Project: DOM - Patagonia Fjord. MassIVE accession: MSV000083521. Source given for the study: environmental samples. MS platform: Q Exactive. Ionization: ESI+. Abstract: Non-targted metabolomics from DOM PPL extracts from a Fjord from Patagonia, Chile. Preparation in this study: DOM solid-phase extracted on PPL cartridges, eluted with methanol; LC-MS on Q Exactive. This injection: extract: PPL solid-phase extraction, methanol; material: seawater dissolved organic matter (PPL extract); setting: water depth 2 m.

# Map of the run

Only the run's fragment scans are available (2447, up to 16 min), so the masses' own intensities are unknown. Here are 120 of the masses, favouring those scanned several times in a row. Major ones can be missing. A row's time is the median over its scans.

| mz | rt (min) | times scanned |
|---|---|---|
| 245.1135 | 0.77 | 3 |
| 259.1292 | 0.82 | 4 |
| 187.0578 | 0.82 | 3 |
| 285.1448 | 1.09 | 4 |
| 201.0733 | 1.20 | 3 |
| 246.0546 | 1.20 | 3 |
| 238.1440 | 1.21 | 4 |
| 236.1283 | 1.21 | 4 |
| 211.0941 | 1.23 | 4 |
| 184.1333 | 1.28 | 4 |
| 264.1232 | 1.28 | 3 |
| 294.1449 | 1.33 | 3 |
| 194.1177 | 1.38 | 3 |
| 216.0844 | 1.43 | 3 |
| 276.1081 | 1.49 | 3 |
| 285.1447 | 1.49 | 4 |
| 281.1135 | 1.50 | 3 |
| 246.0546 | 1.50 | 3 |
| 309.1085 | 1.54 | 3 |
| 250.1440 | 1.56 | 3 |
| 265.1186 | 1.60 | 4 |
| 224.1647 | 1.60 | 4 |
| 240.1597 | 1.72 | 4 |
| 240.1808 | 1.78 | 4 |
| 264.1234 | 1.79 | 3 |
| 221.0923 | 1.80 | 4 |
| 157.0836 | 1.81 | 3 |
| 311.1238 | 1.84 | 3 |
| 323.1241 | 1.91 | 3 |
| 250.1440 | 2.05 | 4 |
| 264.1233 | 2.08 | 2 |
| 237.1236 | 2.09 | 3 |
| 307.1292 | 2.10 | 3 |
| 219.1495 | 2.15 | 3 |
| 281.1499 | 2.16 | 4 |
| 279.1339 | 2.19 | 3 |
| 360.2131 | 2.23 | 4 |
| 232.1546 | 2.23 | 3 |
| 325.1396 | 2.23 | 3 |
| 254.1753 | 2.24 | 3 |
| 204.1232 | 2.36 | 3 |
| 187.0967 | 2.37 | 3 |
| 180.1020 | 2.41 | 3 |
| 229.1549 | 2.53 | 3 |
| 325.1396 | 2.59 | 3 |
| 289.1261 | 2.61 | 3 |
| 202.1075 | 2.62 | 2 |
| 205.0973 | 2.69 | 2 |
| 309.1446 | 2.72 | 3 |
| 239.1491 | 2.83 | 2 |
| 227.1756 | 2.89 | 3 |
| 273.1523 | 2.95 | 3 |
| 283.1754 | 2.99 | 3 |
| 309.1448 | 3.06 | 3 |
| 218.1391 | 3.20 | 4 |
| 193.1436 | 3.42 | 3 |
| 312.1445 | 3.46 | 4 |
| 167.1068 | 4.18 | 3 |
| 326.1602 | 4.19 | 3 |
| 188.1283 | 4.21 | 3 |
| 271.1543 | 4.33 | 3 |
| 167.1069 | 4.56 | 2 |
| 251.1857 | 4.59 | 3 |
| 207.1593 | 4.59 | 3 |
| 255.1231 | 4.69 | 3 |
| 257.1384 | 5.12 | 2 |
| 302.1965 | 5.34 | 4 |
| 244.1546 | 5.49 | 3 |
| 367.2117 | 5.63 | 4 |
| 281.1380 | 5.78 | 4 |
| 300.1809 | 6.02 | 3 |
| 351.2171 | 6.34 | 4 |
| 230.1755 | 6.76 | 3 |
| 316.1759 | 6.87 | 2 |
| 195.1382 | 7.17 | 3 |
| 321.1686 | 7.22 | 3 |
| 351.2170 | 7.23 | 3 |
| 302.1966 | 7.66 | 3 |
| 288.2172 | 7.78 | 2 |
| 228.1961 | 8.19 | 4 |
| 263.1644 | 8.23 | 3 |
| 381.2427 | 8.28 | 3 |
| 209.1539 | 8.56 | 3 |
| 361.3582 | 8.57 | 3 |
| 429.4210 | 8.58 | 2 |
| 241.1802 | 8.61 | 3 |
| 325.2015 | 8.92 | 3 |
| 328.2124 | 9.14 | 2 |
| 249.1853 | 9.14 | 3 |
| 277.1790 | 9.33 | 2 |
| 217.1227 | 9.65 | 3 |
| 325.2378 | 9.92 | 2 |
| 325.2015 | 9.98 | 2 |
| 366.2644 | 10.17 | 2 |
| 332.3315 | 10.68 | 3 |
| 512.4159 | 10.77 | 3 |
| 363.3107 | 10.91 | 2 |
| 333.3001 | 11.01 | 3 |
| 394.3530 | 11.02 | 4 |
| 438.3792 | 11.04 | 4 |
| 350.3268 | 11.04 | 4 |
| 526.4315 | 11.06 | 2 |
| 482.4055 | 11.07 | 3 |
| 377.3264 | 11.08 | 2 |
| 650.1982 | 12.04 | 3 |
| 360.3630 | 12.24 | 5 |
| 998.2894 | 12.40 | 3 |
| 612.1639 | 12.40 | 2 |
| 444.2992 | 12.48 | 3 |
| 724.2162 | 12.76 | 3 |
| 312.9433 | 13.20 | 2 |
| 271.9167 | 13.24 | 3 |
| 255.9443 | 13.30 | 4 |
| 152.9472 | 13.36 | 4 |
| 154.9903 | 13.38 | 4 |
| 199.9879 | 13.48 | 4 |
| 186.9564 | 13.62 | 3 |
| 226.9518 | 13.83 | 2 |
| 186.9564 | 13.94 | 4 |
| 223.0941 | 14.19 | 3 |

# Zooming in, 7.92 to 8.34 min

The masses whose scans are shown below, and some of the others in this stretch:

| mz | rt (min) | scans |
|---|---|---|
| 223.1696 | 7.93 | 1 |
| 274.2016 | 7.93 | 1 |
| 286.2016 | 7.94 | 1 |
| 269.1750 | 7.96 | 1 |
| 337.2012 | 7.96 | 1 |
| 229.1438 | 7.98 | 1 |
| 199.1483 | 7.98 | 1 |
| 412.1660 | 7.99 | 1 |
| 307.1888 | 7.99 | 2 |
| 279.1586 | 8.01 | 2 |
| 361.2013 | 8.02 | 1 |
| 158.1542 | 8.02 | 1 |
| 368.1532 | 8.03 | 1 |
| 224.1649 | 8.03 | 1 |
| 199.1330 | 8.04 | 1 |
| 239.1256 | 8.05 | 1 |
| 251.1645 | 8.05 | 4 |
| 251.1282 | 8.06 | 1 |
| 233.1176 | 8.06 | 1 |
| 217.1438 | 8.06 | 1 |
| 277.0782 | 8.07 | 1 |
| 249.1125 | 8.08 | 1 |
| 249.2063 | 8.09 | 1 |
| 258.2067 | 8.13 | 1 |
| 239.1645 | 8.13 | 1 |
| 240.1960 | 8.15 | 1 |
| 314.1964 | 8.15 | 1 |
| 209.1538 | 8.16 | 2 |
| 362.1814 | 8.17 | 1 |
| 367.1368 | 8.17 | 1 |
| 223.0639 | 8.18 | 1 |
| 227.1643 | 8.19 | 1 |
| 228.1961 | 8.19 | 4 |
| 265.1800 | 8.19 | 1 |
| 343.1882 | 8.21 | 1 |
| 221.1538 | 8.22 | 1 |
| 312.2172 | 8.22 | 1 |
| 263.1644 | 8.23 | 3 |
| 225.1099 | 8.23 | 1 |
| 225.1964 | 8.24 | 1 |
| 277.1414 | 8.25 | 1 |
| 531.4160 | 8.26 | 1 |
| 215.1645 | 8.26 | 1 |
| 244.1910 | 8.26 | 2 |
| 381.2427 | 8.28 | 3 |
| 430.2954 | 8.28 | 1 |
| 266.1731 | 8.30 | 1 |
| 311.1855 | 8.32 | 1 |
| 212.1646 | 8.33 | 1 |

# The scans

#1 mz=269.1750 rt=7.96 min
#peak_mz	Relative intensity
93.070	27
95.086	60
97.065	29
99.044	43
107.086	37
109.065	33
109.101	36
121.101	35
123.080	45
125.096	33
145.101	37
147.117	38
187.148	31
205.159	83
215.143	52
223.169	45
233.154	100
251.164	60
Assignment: The ion is C15H25O4+. Confidence 0.99.
Peak formulas, by exact mass: 251.164 C15H23O3+ (loss of H2O); 233.154 C15H21O2+ (loss of 2 H2O); 223.169 C14H23O2+ (loss of CH2O2); 215.143 C15H19O+ (loss of 3 H2O); 205.159 C14H21O+ (loss of CH2O2 + H2O); 187.148 C14H19+; 147.117 C11H15+ (loss of C4H10O4); 145.101 C11H13+; 125.096 C8H13O+ (loss of C7H12O3); 109.101 C8H13+ (loss of C7H12O4); 109.065 C7H9O+ (loss of C8H16O3); 107.086 C8H11+ (loss of C7H14O4); 99.044 C5H7O2+ (loss of C10H18O2); 97.065 C6H9O+ (loss of C9H16O3); 95.086 C7H11+ (loss of C8H14O4); 93.070 C7H9+ (loss of C8H16O4)

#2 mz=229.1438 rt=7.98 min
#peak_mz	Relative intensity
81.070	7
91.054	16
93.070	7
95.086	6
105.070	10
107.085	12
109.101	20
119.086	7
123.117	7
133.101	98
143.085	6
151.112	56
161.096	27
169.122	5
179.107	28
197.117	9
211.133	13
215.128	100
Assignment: Ion C12H21O4+, likely [M+H]+ of C12H20O4; structure open. Confidence 0.99.
Peak formulas, by exact mass: 215.128 C11H19O4+ (loss of CH2); 211.133 C12H19O3+ (loss of H2O); 197.117 C11H17O3+ (loss of CH4O); 179.107 C11H15O2+; 169.122 C10H17O2+ (loss of C2H4O2); 161.096 C11H13O+; 151.112 C10H15O+ (loss of C2H6O3); 143.085 C11H11+; 123.117 C9H15+ (loss of C3H6O4); 119.086 C9H11+; 109.101 C8H13+ (loss of C4H8O4); 107.085 C8H11+ (loss of C4H10O4); 105.070 C8H9+; 95.086 C7H11+ (loss of C5H10O4); 93.070 C7H9+ (loss of C5H12O4); 91.054 C7H7+; 81.070 C6H9+ (loss of C6H12O4)

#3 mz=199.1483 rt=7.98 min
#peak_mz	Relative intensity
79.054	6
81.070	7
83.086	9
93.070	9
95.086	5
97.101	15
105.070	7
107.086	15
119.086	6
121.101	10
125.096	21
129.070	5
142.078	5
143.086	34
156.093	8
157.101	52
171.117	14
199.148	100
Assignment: The ion is C15H19+. Confidence 1.00.
Peak formulas, by exact mass: 199.148 C15H19+ (precursor); 171.117 C13H15+ (loss of C2H4); 157.101 C12H13+ (loss of C3H6); 156.093 C12H12+•; 143.086 C11H11+ (loss of C4H8); 129.070 C10H9+ (loss of C5H10); 119.086 C9H11+ (loss of C6H8); 107.086 C8H11+ (loss of C7H8); 105.070 C8H9+ (loss of C7H10); 97.101 C7H13+ (loss of C8H6); 95.086 C7H11+ (loss of C8H8); 93.070 C7H9+ (loss of C8H10); 83.086 C6H11+ (loss of C9H8); 81.070 C6H9+ (loss of C9H10); 79.054 C6H7+ (loss of C9H12)

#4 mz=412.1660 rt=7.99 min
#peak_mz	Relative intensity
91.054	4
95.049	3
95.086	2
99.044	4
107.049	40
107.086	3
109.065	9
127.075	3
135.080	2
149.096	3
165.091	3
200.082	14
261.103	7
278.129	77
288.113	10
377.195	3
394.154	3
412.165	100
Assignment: C25H21N3O3, [M+H]+: Coelenteramide or an isomer (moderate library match). OC(Cc1ccc(O)cc1)=Nc1ncc(-c2ccc(O)cc2)nc1Cc1ccccc1. Belongs to Benzene and substituted derivatives.
Peak formulas, by exact mass: 412.165 C25H22N3O3+ (precursor); 394.154 C25H20N3O2+ (loss of H2O); 288.113 C18H14N3O+ (loss of C7H8O2); 278.129 C17H16N3O+ (loss of C8H6O2); 261.103 C17H13N2O+ (loss of C8H9NO2); 200.082 C11H10N3O+; 107.049 C7H7O+; 91.054 C7H7+

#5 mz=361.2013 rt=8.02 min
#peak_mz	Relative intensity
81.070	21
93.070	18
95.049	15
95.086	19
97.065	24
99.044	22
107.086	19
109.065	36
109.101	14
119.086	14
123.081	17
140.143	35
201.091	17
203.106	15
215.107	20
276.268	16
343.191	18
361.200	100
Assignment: Ion C21H29O5+, likely [M+H]+ of C21H28O5; structure open. Confidence 0.72.
Peak formulas, by exact mass: 361.200 C21H29O5+ (precursor); 343.191 C21H27O4+ (loss of H2O); 215.107 C14H15O2+ (loss of C7H14O3); 203.106 C13H15O2+ (loss of C8H14O3); 201.091 C13H13O2+ (loss of C8H16O3); 119.086 C9H11+; 109.101 C8H13+; 109.065 C7H9O+; 107.086 C8H11+; 99.044 C5H7O2+; 97.065 C6H9O+; 95.086 C7H11+; 95.049 C6H7O+; 93.070 C7H9+; 81.070 C6H9+

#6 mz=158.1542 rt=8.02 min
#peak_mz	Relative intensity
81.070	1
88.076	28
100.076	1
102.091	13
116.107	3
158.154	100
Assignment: The ion is C9H20NO+. Confidence 1.00.
Peak formulas, by exact mass: 158.154 C9H20NO+ (precursor); 116.107 C6H14NO+ (loss of C3H6); 102.091 C5H12NO+ (loss of C4H8); 88.076 C4H10NO+ (loss of C5H10)

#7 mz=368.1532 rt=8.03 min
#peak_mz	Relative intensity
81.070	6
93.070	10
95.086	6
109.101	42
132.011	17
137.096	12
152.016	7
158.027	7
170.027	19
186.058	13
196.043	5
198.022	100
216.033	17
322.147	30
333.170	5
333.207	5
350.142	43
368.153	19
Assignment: Ion C18H26NO5S+, likely [M+H]+ of C18H25NO5S; structure open. Confidence 0.85.
Peak formulas, by exact mass: 368.153 C18H26NO5S+ (precursor); 350.142 C18H24NO4S+ (loss of H2O); 322.147 C17H24NO3S+ (loss of CH2O2); 216.033 C8H10NO4S+ (loss of C10H16O); 198.022 C8H8NO3S+ (loss of C10H18O2); 196.043 C9H10NO2S+ (loss of C9H16O3); 186.058 C8H12NO2S+ (loss of C10H14O3); 170.027 C7H8NO2S+ (loss of C11H18O3); 158.027 C6H8NO2S+; 152.016 C7H6NOS+; 137.096 C9H13O+; 132.011 C4H6NO2S+; 109.101 C8H13+; 95.086 C7H11+; 93.070 C7H9+; 81.070 C6H9+

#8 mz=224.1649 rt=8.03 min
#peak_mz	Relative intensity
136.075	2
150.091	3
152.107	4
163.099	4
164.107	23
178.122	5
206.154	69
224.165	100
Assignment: Ion C13H22NO2+, likely [M+H]+ of C13H21NO2; structure open. Confidence 0.84.
Peak formulas, by exact mass: 224.165 C13H22NO2+ (precursor); 206.154 C13H20NO+ (loss of H2O); 178.122 C11H16NO+ (loss of C2H6O); 164.107 C10H14NO+ (loss of C3H8O); 152.107 C9H14NO+ (loss of C4H8O); 150.091 C9H12NO+ (loss of C4H10O)

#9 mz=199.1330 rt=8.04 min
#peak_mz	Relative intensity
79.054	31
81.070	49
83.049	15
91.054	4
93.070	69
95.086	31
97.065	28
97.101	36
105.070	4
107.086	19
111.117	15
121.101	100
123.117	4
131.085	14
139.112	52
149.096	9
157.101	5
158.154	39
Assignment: The ion is C11H19O3+. Confidence 1.00.
Peak formulas, by exact mass: 149.096 C10H13O+; 139.112 C9H15O+ (loss of C2H4O2); 131.085 C10H11+; 123.117 C9H15+ (loss of C2H4O3); 111.117 C8H15+ (loss of C3H4O3); 107.086 C8H11+ (loss of C3H8O3); 105.070 C8H9+; 97.101 C7H13+ (loss of C4H6O3); 97.065 C6H9O+ (loss of C5H10O2); 95.086 C7H11+ (loss of C4H8O3); 93.070 C7H9+ (loss of C4H10O3); 91.054 C7H7+; 83.049 C5H7O+ (loss of C6H12O2); 81.070 C6H9+ (loss of C5H10O3); 79.054 C6H7+ (loss of C5H12O3)

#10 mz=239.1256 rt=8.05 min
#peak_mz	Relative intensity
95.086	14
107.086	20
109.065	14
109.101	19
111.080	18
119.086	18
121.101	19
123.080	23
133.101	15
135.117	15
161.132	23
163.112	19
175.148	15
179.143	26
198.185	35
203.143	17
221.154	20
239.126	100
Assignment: The ion is C11H20NaO4+. This ion alone may not settle the call. Confidence 0.98.
Peak formulas, by exact mass: 239.126 C11H20NaO4+ (precursor); 163.112 C11H15O+; 135.117 C10H15+; 119.086 C9H11+; 111.080 C7H11O+ (loss of C4H9NaO3); 109.101 C8H13+ (loss of C3H7NaO4); 109.065 C7H9O+; 107.086 C8H11+; 95.086 C7H11+ (loss of C4H9NaO4)

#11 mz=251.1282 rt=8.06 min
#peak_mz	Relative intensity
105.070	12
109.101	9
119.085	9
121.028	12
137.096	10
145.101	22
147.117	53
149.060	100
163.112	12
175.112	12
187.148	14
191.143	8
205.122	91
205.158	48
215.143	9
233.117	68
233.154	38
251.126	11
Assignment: Ion C14H19O4+, likely [M+H]+ of C14H18O4; structure open. Confidence 0.95.
Peak formulas, by exact mass: 251.126 C14H19O4+ (precursor); 233.117 C14H17O3+ (loss of H2O); 205.122 C13H17O2+ (loss of CH2O2); 175.112 C12H15O+ (loss of C2H4O3); 163.112 C11H15O+ (loss of C3H4O3); 149.060 C9H9O2+ (loss of C5H10O2); 147.117 C11H15+ (loss of C3H4O4); 145.101 C11H13+ (loss of C3H6O4); 137.096 C9H13O+ (loss of C5H6O3); 121.028 C7H5O2+ (loss of C7H14O2); 119.085 C9H11+ (loss of C5H8O4); 109.101 C8H13+ (loss of C6H6O4); 105.070 C8H9+ (loss of C6H10O4)

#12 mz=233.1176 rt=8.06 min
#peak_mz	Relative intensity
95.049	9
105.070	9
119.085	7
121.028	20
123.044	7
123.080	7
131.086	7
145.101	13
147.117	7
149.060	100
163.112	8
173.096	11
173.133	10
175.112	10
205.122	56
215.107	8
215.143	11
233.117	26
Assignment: The ion is C14H17O3+. Confidence 1.00. Likely class: Organooxygen compounds.
Peak formulas, by exact mass: 233.117 C14H17O3+ (precursor); 215.107 C14H15O2+ (loss of H2O); 205.122 C13H17O2+ (loss of CO); 175.112 C12H15O+ (loss of C2H2O2); 173.096 C12H13O+ (loss of C2H4O2); 163.112 C11H15O+ (loss of C3H2O2); 149.060 C9H9O2+ (loss of C5H8O); 147.117 C11H15+ (loss of C3H2O3); 145.101 C11H13+ (loss of C3H4O3); 131.086 C10H11+ (loss of C4H6O3); 123.044 C7H7O2+ (loss of C7H10O); 121.028 C7H5O2+ (loss of C7H12O); 119.085 C9H11+ (loss of C5H6O3); 105.070 C8H9+ (loss of C6H8O3); 95.049 C6H7O+ (loss of C8H10O2)

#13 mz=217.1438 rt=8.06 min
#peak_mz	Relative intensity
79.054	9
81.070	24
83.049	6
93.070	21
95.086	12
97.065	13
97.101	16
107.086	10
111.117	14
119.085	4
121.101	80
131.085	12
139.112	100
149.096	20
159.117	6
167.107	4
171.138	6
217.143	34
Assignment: 10-Methoxy-10-oxodecanoic acid, C11H20O4, [M+H]+, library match (level 2). SMILES COC(=O)CCCCCCCCC(=O)O Shorthand FA 10:1;O2 methyl ester. Class: Organic acids and derivatives / Hydroxy acids and derivatives.
Peak formulas, by exact mass: 217.143 C11H21O4+ (precursor); 171.138 C10H19O2+ (loss of CH2O2); 167.107 C10H15O2+; 149.096 C10H13O+; 139.112 C9H15O+ (loss of C2H6O3); 131.085 C10H11+; 119.085 C9H11+; 111.117 C8H15+ (loss of C3H6O4); 107.086 C8H11+; 97.101 C7H13+ (loss of C4H8O4); 97.065 C6H9O+ (loss of C5H12O3); 95.086 C7H11+ (loss of C4H10O4); 93.070 C7H9+; 83.049 C5H7O+ (loss of C6H14O3); 81.070 C6H9+ (loss of C5H12O4); 79.054 C6H7+

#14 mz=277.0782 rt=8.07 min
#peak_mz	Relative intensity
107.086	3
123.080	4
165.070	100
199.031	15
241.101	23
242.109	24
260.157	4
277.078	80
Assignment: The ion is C19H14Cl+. Confidence 0.99.
Peak formulas, by exact mass: 277.078 C19H14Cl+ (precursor); 242.109 C19H14+•; 241.101 C19H13+ (loss of HCl); 199.031 C13H8Cl+ (loss of C6H6); 165.070 C13H9+ (loss of C6H5Cl)

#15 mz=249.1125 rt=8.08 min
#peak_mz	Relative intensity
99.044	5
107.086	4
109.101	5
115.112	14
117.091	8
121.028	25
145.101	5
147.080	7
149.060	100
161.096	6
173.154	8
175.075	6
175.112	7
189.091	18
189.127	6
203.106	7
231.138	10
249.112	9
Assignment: The ion is C14H17O4+. Confidence 1.00.
Peak formulas, by exact mass: 249.112 C14H17O4+ (precursor); 203.106 C13H15O2+ (loss of CH2O2); 189.091 C12H13O2+ (loss of C2H4O2); 175.112 C12H15O+ (loss of C2H2O3); 175.075 C11H11O2+ (loss of C3H6O2); 161.096 C11H13O+ (loss of C3H4O3); 149.060 C9H9O2+ (loss of C5H8O2); 147.080 C10H11O+ (loss of C4H6O3); 145.101 C11H13+ (loss of C3H4O4); 121.028 C7H5O2+ (loss of C7H12O2); 117.091 C6H13O2+ (loss of C8H4O2); 109.101 C8H13+ (loss of C6H4O4); 107.086 C8H11+ (loss of C6H6O4); 99.044 C5H7O2+ (loss of C9H10O2)

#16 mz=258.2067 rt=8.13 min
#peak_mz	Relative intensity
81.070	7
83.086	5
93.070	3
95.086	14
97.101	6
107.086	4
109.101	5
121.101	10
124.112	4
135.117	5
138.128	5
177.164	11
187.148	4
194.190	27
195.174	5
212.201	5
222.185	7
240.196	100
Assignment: Ion C14H28NO3+, likely [M+H]+ of C14H27NO3; structure open. Confidence 1.00. Likely class: Fatty Acyls.
Peak formulas, by exact mass: 240.196 C14H26NO2+ (loss of H2O); 222.185 C14H24NO+ (loss of 2 H2O); 212.201 C13H26NO+ (loss of CH2O2); 195.174 C13H23O+ (loss of CH5NO2); 194.190 C13H24N+ (loss of CH2O2 + H2O); 177.164 C13H21+; 138.128 C9H16N+ (loss of C5H12O3); 135.117 C10H15+; 109.101 C8H13+ (loss of C6H15NO3); 107.086 C8H11+; 97.101 C7H13+ (loss of C7H15NO3); 95.086 C7H11+ (loss of C7H17NO3); 83.086 C6H11+ (loss of C8H17NO3); 81.070 C6H9+ (loss of C8H19NO3)
Ranked candidates for C14H27NO3 [M+H]+: 14-amino-14-oxotetradecanoic acid, NC(=O)CCCCCCCCCCCCC(=O)O (in silico) 0.12; 14-amino-7-oxotetradecanoic acid, NCCCCCCCC(=O)CCCCCC(=O)O 0.06; not listed 0.82

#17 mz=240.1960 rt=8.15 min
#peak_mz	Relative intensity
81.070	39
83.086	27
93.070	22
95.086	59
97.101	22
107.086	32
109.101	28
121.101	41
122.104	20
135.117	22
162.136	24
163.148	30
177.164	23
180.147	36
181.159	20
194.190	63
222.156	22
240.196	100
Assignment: The ion is C14H26NO2+. Confidence 0.97.
Peak formulas, by exact mass: 240.196 C14H26NO2+ (precursor); 194.190 C13H24N+ (loss of CH2O2); 181.159 C12H21O+ (loss of C2H5NO); 177.164 C13H21+ (loss of CH5NO2); 163.148 C12H19+ (loss of C2H7NO2); 135.117 C10H15+ (loss of C4H11NO2); 109.101 C8H13+ (loss of C6H13NO2); 107.086 C8H11+ (loss of C6H15NO2); 97.101 C7H13+ (loss of C7H13NO2); 95.086 C7H11+ (loss of C7H15NO2); 93.070 C7H9+ (loss of C7H17NO2); 83.086 C6H11+ (loss of C8H15NO2); 81.070 C6H9+ (loss of C8H17NO2)

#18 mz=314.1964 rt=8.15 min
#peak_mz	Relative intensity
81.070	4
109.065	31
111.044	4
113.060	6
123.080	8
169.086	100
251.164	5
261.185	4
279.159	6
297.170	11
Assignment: Ion C16H28NO5+, likely [M+NH4]+ of C16H24O5; structure open. Confidence 0.99.
Peak formulas, by exact mass: 297.170 C16H25O5+ (loss of NH3); 279.159 C16H23O4+ (loss of H2O + NH3); 251.164 C15H23O3+ (loss of CH5NO2); 169.086 C9H13O3+ (loss of C7H15NO2); 113.060 C6H9O2+; 111.044 C6H7O2+; 109.065 C7H9O+; 81.070 C6H9+

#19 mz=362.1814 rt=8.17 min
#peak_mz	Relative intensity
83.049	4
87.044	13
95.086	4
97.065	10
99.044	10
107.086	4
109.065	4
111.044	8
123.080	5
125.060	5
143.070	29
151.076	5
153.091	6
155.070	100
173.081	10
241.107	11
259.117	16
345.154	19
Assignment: [M+NH4]+ of C16H24O8; best candidate, uncertain: CC1CC(=O)OC(C)CC(=O)OC(C)CC(=O)OC(C)CC(=O)O1. Confidence 0.50.
Peak formulas, by exact mass: 345.154 C16H25O8+ (loss of NH3); 259.117 C12H19O6+ (loss of C4H9NO2); 241.107 C12H17O5+ (loss of C4H11NO3); 173.081 C8H13O4+ (loss of C8H15NO4); 155.070 C8H11O3+; 153.091 C9H13O2+; 151.076 C9H11O2+; 143.070 C7H11O3+; 125.060 C7H9O2+; 111.044 C6H7O2+; 109.065 C7H9O+; 107.086 C8H11+; 99.044 C5H7O2+; 97.065 C6H9O+; 95.086 C7H11+; 87.044 C4H7O2+; 83.049 C5H7O+
Ranked candidates for C16H24O8 [M+NH4]+: CC1CC(=O)OC(C)CC(=O)OC(C)CC(=O)OC(C)CC(=O)O1 0.50; not listed 0.50

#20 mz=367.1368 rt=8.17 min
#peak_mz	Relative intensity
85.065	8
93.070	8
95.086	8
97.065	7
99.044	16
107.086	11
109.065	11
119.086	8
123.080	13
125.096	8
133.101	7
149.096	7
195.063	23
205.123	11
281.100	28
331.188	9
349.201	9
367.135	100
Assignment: Elutes with scan 19, and the two masses fit one molecule, C16H24O8, as [M+NH4]+ there and [M+Na]+ here. So this ion is probably C16H24NaO8+.
Peak formulas, by exact mass: 367.135 C16H24NaO8+ (precursor); 281.100 C12H18NaO6+ (loss of C4H6O2); 205.123 C13H17O2+ (loss of C3H7NaO6); 195.063 C8H12NaO4+ (loss of C8H12O4); 149.096 C10H13O+; 125.096 C8H13O+; 119.086 C9H11+; 109.065 C7H9O+; 107.086 C8H11+; 99.044 C5H7O2+; 97.065 C6H9O+; 95.086 C7H11+; 93.070 C7H9+; 85.065 C5H9O+

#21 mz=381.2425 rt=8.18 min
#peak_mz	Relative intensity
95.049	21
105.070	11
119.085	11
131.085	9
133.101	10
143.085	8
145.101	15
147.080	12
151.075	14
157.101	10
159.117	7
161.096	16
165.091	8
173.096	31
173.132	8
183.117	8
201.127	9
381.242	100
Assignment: The ion is C25H33O3+. Confidence 0.96.
Peak formulas, by exact mass: 381.242 C25H33O3+ (precursor); 201.127 C14H17O+ (loss of C11H16O2); 183.117 C14H15+ (loss of C11H18O3); 173.132 C13H17+; 173.096 C12H13O+; 165.091 C10H13O2+; 161.096 C11H13O+; 159.117 C12H15+; 157.101 C12H13+; 151.075 C9H11O2+; 147.080 C10H11O+; 145.101 C11H13+; 143.085 C11H11+; 131.085 C10H11+; 119.085 C9H11+; 105.070 C8H9+; 95.049 C6H7O+

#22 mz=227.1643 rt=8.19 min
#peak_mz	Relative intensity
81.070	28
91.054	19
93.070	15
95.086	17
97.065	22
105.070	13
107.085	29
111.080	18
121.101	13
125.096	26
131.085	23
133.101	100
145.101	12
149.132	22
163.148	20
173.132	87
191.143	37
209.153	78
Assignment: The ion is C13H23O3+. Confidence 1.00.
Peak formulas, by exact mass: 209.153 C13H21O2+ (loss of H2O); 191.143 C13H19O+ (loss of 2 H2O); 173.132 C13H17+ (loss of 3 H2O); 163.148 C12H19+ (loss of CH2O2 + H2O); 149.132 C11H17+ (loss of C2H6O3); 145.101 C11H13+; 131.085 C10H11+; 125.096 C8H13O+ (loss of C5H10O2); 111.080 C7H11O+ (loss of C6H12O2); 107.085 C8H11+ (loss of C5H12O3); 105.070 C8H9+; 97.065 C6H9O+ (loss of C7H14O2); 95.086 C7H11+ (loss of C6H12O3); 93.070 C7H9+ (loss of C6H14O3); 91.054 C7H7+; 81.070 C6H9+ (loss of C7H14O3)

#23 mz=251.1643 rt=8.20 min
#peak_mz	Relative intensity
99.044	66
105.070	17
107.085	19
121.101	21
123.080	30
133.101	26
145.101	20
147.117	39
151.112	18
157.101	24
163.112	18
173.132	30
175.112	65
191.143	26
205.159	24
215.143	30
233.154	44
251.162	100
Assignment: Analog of parthenolide (C=C1C(=O)OC2C1CCC(C)=CCCC1(C)OC21); mass difference +2.0157, +H2. Likely C15H22O3, observed as [M+H]+. Treat the relationship as a lead only.
Peak formulas, by exact mass: 251.162 C15H23O3+ (precursor); 233.154 C15H21O2+ (loss of H2O); 215.143 C15H19O+ (loss of 2 H2O); 205.159 C14H21O+ (loss of CH2O2); 191.143 C13H19O+ (loss of C2H4O2); 175.112 C12H15O+ (loss of C3H8O2); 173.132 C13H17+ (loss of C2H6O3); 163.112 C11H15O+ (loss of C4H8O2); 157.101 C12H13+; 147.117 C11H15+ (loss of C4H8O3); 145.101 C11H13+ (loss of C4H10O3); 107.085 C8H11+ (loss of C7H12O3); 105.070 C8H9+ (loss of C7H14O3)

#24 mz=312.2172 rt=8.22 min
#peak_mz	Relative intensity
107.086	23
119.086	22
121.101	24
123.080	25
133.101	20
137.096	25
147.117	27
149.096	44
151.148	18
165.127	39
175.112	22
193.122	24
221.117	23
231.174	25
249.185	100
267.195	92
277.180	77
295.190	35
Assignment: Ion C17H30NO4+, likely [M+NH4]+ of C17H26O4; structure open. Confidence 0.96.
Peak formulas, by exact mass: 295.190 C17H27O4+ (loss of NH3); 277.180 C17H25O3+ (loss of H2O + NH3); 267.195 C16H27O3+ (loss of CH3NO); 249.185 C16H25O2+ (loss of CH5NO2); 231.174 C16H23O+; 193.122 C12H17O2+ (loss of C5H13NO2); 165.127 C11H17O+ (loss of C6H13NO3); 151.148 C11H19+ (loss of C6H11NO4); 149.096 C10H13O+ (loss of C7H17NO3); 147.117 C11H15+ (loss of C6H15NO4); 137.096 C9H13O+ (loss of C8H17NO3); 119.086 C9H11+ (loss of C8H19NO4); 107.086 C8H11+

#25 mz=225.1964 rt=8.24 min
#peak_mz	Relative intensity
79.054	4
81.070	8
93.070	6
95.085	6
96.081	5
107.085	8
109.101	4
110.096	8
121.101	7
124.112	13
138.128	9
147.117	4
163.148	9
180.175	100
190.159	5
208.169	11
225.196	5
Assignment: The ion is C13H25N2O+. Confidence 0.98.
Peak formulas, by exact mass: 225.196 C13H25N2O+ (precursor); 208.169 C13H22NO+ (loss of NH3); 190.159 C13H20N+ (loss of H2O + NH3); 180.175 C12H22N+ (loss of CH3NO); 163.148 C12H19+ (loss of CH6N2O); 138.128 C9H16N+ (loss of C4H9NO); 124.112 C8H14N+ (loss of C5H11NO); 110.096 C7H12N+ (loss of C6H13NO); 107.085 C8H11+ (loss of C5H14N2O); 96.081 C6H10N+ (loss of C7H15NO); 95.085 C7H11+ (loss of C6H14N2O); 93.070 C7H9+ (loss of C6H16N2O); 81.070 C6H9+ (loss of C7H16N2O)

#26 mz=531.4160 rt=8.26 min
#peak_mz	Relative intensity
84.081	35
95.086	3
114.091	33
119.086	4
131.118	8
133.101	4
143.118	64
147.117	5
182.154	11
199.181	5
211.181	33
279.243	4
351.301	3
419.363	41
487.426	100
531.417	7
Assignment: Ion C32H55N2O4+, likely [M+H]+ of C32H54N2O4; structure open. Confidence 0.81.
Peak formulas, by exact mass: 531.417 C32H55N2O4+ (precursor); 487.426 C31H55N2O2+ (loss of CO2); 419.363 C26H47N2O2+ (loss of C6H8O2); 279.243 C17H31N2O+; 211.181 C12H23N2O+; 199.181 C11H23N2O+; 182.154 C11H20NO+; 147.117 C11H15+; 143.118 C7H15N2O+; 131.118 C6H15N2O+; 114.091 C6H12NO+; 84.081 C5H10N+

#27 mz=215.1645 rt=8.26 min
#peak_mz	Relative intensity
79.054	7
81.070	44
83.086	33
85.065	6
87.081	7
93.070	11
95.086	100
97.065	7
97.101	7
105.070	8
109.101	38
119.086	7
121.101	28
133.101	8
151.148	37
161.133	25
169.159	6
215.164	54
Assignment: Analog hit: 3-Hydroxydecanoic acid | CCCCCCCC(O)CC(=O)O | [M+H]+ | delta +26.0157 | +C2H2. So [M+H]+ of C12H22O3. Treat the relationship as a lead only.
Peak formulas, by exact mass: 215.164 C12H23O3+ (precursor); 161.133 C12H17+ (loss of 3 H2O); 119.086 C9H11+; 109.101 C8H13+ (loss of C4H10O3); 105.070 C8H9+; 97.101 C7H13+ (loss of C5H10O3); 97.065 C6H9O+ (loss of C6H14O2); 95.086 C7H11+ (loss of C5H12O3); 93.070 C7H9+; 87.081 C5H11O+ (loss of C7H12O2); 85.065 C5H9O+ (loss of C7H14O2); 83.086 C6H11+ (loss of C6H12O3); 81.070 C6H9+ (loss of C6H14O3); 79.054 C6H7+

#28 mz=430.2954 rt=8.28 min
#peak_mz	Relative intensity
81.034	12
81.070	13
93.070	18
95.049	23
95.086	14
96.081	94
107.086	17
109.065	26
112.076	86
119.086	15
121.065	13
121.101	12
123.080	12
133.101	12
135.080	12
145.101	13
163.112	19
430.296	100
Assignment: The ion is C26H40NO4+. Confidence 1.00.
Peak formulas, by exact mass: 430.296 C26H40NO4+ (precursor); 163.112 C11H15O+; 145.101 C11H13+; 135.080 C9H11O+; 121.065 C8H9O+; 119.086 C9H11+; 112.076 C6H10NO+; 109.065 C7H9O+; 107.086 C8H11+; 96.081 C6H10N+; 95.086 C7H11+; 95.049 C6H7O+; 93.070 C7H9+; 81.070 C6H9+; 81.034 C5H5O+

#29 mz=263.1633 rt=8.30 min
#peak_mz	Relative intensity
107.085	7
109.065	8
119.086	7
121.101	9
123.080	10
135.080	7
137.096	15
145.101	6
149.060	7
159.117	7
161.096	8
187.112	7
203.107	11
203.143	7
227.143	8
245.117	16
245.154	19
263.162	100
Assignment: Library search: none. No confident formula. Mass differences fit H2O to 245.154, 2 H2O to 227.143, C2H4O2 to 203.143. Fragments with one fitting formula: 159.117 C12H15+, 145.101 C11H13+, 137.096 C9H13O+, 135.080 C9H11O+, 119.086 C9H11+, 109.065 C7H9O+, 107.085 C8H11+.

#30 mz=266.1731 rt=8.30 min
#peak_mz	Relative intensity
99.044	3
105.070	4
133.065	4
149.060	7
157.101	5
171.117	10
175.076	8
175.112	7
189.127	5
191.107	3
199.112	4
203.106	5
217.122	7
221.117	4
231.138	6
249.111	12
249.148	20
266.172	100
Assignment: The ion is C13H25NNaO3+. This ion alone may not settle the call.

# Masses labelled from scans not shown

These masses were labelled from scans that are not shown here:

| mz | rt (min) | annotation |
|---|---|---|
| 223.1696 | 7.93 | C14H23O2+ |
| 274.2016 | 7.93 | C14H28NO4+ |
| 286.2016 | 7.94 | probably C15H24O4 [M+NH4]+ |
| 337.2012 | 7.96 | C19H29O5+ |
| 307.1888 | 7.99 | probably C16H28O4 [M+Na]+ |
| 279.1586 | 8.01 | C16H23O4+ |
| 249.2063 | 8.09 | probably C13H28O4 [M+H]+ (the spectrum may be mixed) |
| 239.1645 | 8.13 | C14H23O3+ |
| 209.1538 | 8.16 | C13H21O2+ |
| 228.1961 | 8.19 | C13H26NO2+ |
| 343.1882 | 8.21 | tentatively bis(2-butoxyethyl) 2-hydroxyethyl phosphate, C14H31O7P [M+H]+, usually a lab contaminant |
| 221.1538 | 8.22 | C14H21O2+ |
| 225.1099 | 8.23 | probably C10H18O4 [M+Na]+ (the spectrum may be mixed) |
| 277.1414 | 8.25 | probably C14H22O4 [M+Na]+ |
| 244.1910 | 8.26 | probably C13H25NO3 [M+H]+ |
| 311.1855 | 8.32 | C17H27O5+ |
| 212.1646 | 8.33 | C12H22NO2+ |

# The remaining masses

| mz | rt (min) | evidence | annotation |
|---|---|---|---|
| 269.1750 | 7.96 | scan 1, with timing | probably [M+H]+ of the molecule that gives 286.2016 (C15H24O4) |
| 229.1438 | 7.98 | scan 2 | probably C12H20O4 [M+H]+ |
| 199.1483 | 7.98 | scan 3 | C15H19+ |
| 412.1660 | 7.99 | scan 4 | tentatively Coelenteramide or an isomer, C25H21N3O3 [M+H]+ |
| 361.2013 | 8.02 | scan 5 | probably C21H28O5 [M+H]+ |
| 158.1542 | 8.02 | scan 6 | C9H20NO+ |
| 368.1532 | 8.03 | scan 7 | probably C18H25NO5S [M+H]+ |
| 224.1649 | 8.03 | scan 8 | probably C13H21NO2 [M+H]+ |
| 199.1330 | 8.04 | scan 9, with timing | probably [M+H-H2O]+ of the molecule that gives 217.1438 (putatively 10-Methoxy-10-oxodecanoic acid), usually a lab contaminant |
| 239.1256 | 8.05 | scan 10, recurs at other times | probably C11H20NaO4+ (perhaps background, or a peak's tail) |
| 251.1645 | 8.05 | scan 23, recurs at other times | probably C15H22O3 [M+H]+ (perhaps background, or a peak's tail) |
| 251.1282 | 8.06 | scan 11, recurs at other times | probably C14H18O4 [M+H]+ (perhaps background, or a peak's tail) |
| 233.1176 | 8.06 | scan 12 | C14H17O3+ |
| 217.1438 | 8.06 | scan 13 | putatively 10-Methoxy-10-oxodecanoic acid, C11H20O4 [M+H]+, usually a lab contaminant |
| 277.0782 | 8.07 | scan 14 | C19H14Cl+ |
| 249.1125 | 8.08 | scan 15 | C14H17O4+ |
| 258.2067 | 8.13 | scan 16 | probably C14H27NO3 [M+H]+ |
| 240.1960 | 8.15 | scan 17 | C14H26NO2+ |
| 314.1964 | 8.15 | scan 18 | probably C16H24O5 [M+NH4]+ |
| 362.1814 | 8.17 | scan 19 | tentatively CC1CC(=O)OC(C)CC(=O)OC(C)CC(=O)OC(C)CC(=O)O1, C16H24O8 [M+NH4]+ |
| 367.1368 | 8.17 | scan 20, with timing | probably [M+Na]+ of the molecule that gives 362.1814 (tentatively CC1CC(=O)OC(C)CC(=O)OC(C)CC(=O)OC(C)CC(=O)O1) |
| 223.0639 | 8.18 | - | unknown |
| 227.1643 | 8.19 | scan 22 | C13H23O3+ |
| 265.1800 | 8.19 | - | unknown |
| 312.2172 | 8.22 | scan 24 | probably C17H26O4 [M+NH4]+ |
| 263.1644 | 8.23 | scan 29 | unknown |
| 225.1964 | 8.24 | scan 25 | C13H25N2O+ |
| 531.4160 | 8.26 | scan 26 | probably C32H54N2O4 [M+H]+ |
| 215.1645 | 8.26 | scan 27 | probably C12H22O3 [M+H]+ |
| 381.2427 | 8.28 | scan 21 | C25H33O3+ |
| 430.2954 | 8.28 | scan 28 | C26H40NO4+ |
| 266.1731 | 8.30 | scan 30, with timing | probably [M+Na]+ of the molecule that gives 244.1910 (C13H25NO3) |

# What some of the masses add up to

- At 7.94 min, 2 masses probably come from one molecule, C15H24O4: 286.2016 [M+NH4]+ and 269.1750 [M+H]+.
- At 8.06 min, 2 masses probably come from one molecule, putatively 10-Methoxy-10-oxodecanoic acid (C11H20O4), usually a lab contaminant: 217.1438 [M+H]+ and 199.1330 [M+H-H2O]+.
- At 8.17 min, 2 masses probably come from one molecule, tentatively CC1CC(=O)OC(C)CC(=O)OC(C)CC(=O)OC(C)CC(=O)O1 (C16H24O8): 362.1814 [M+NH4]+ and 367.1368 [M+Na]+.
- At 8.26 min, 2 masses probably come from one molecule, C13H25NO3: 244.1910 [M+H]+ and 266.1731 [M+Na]+.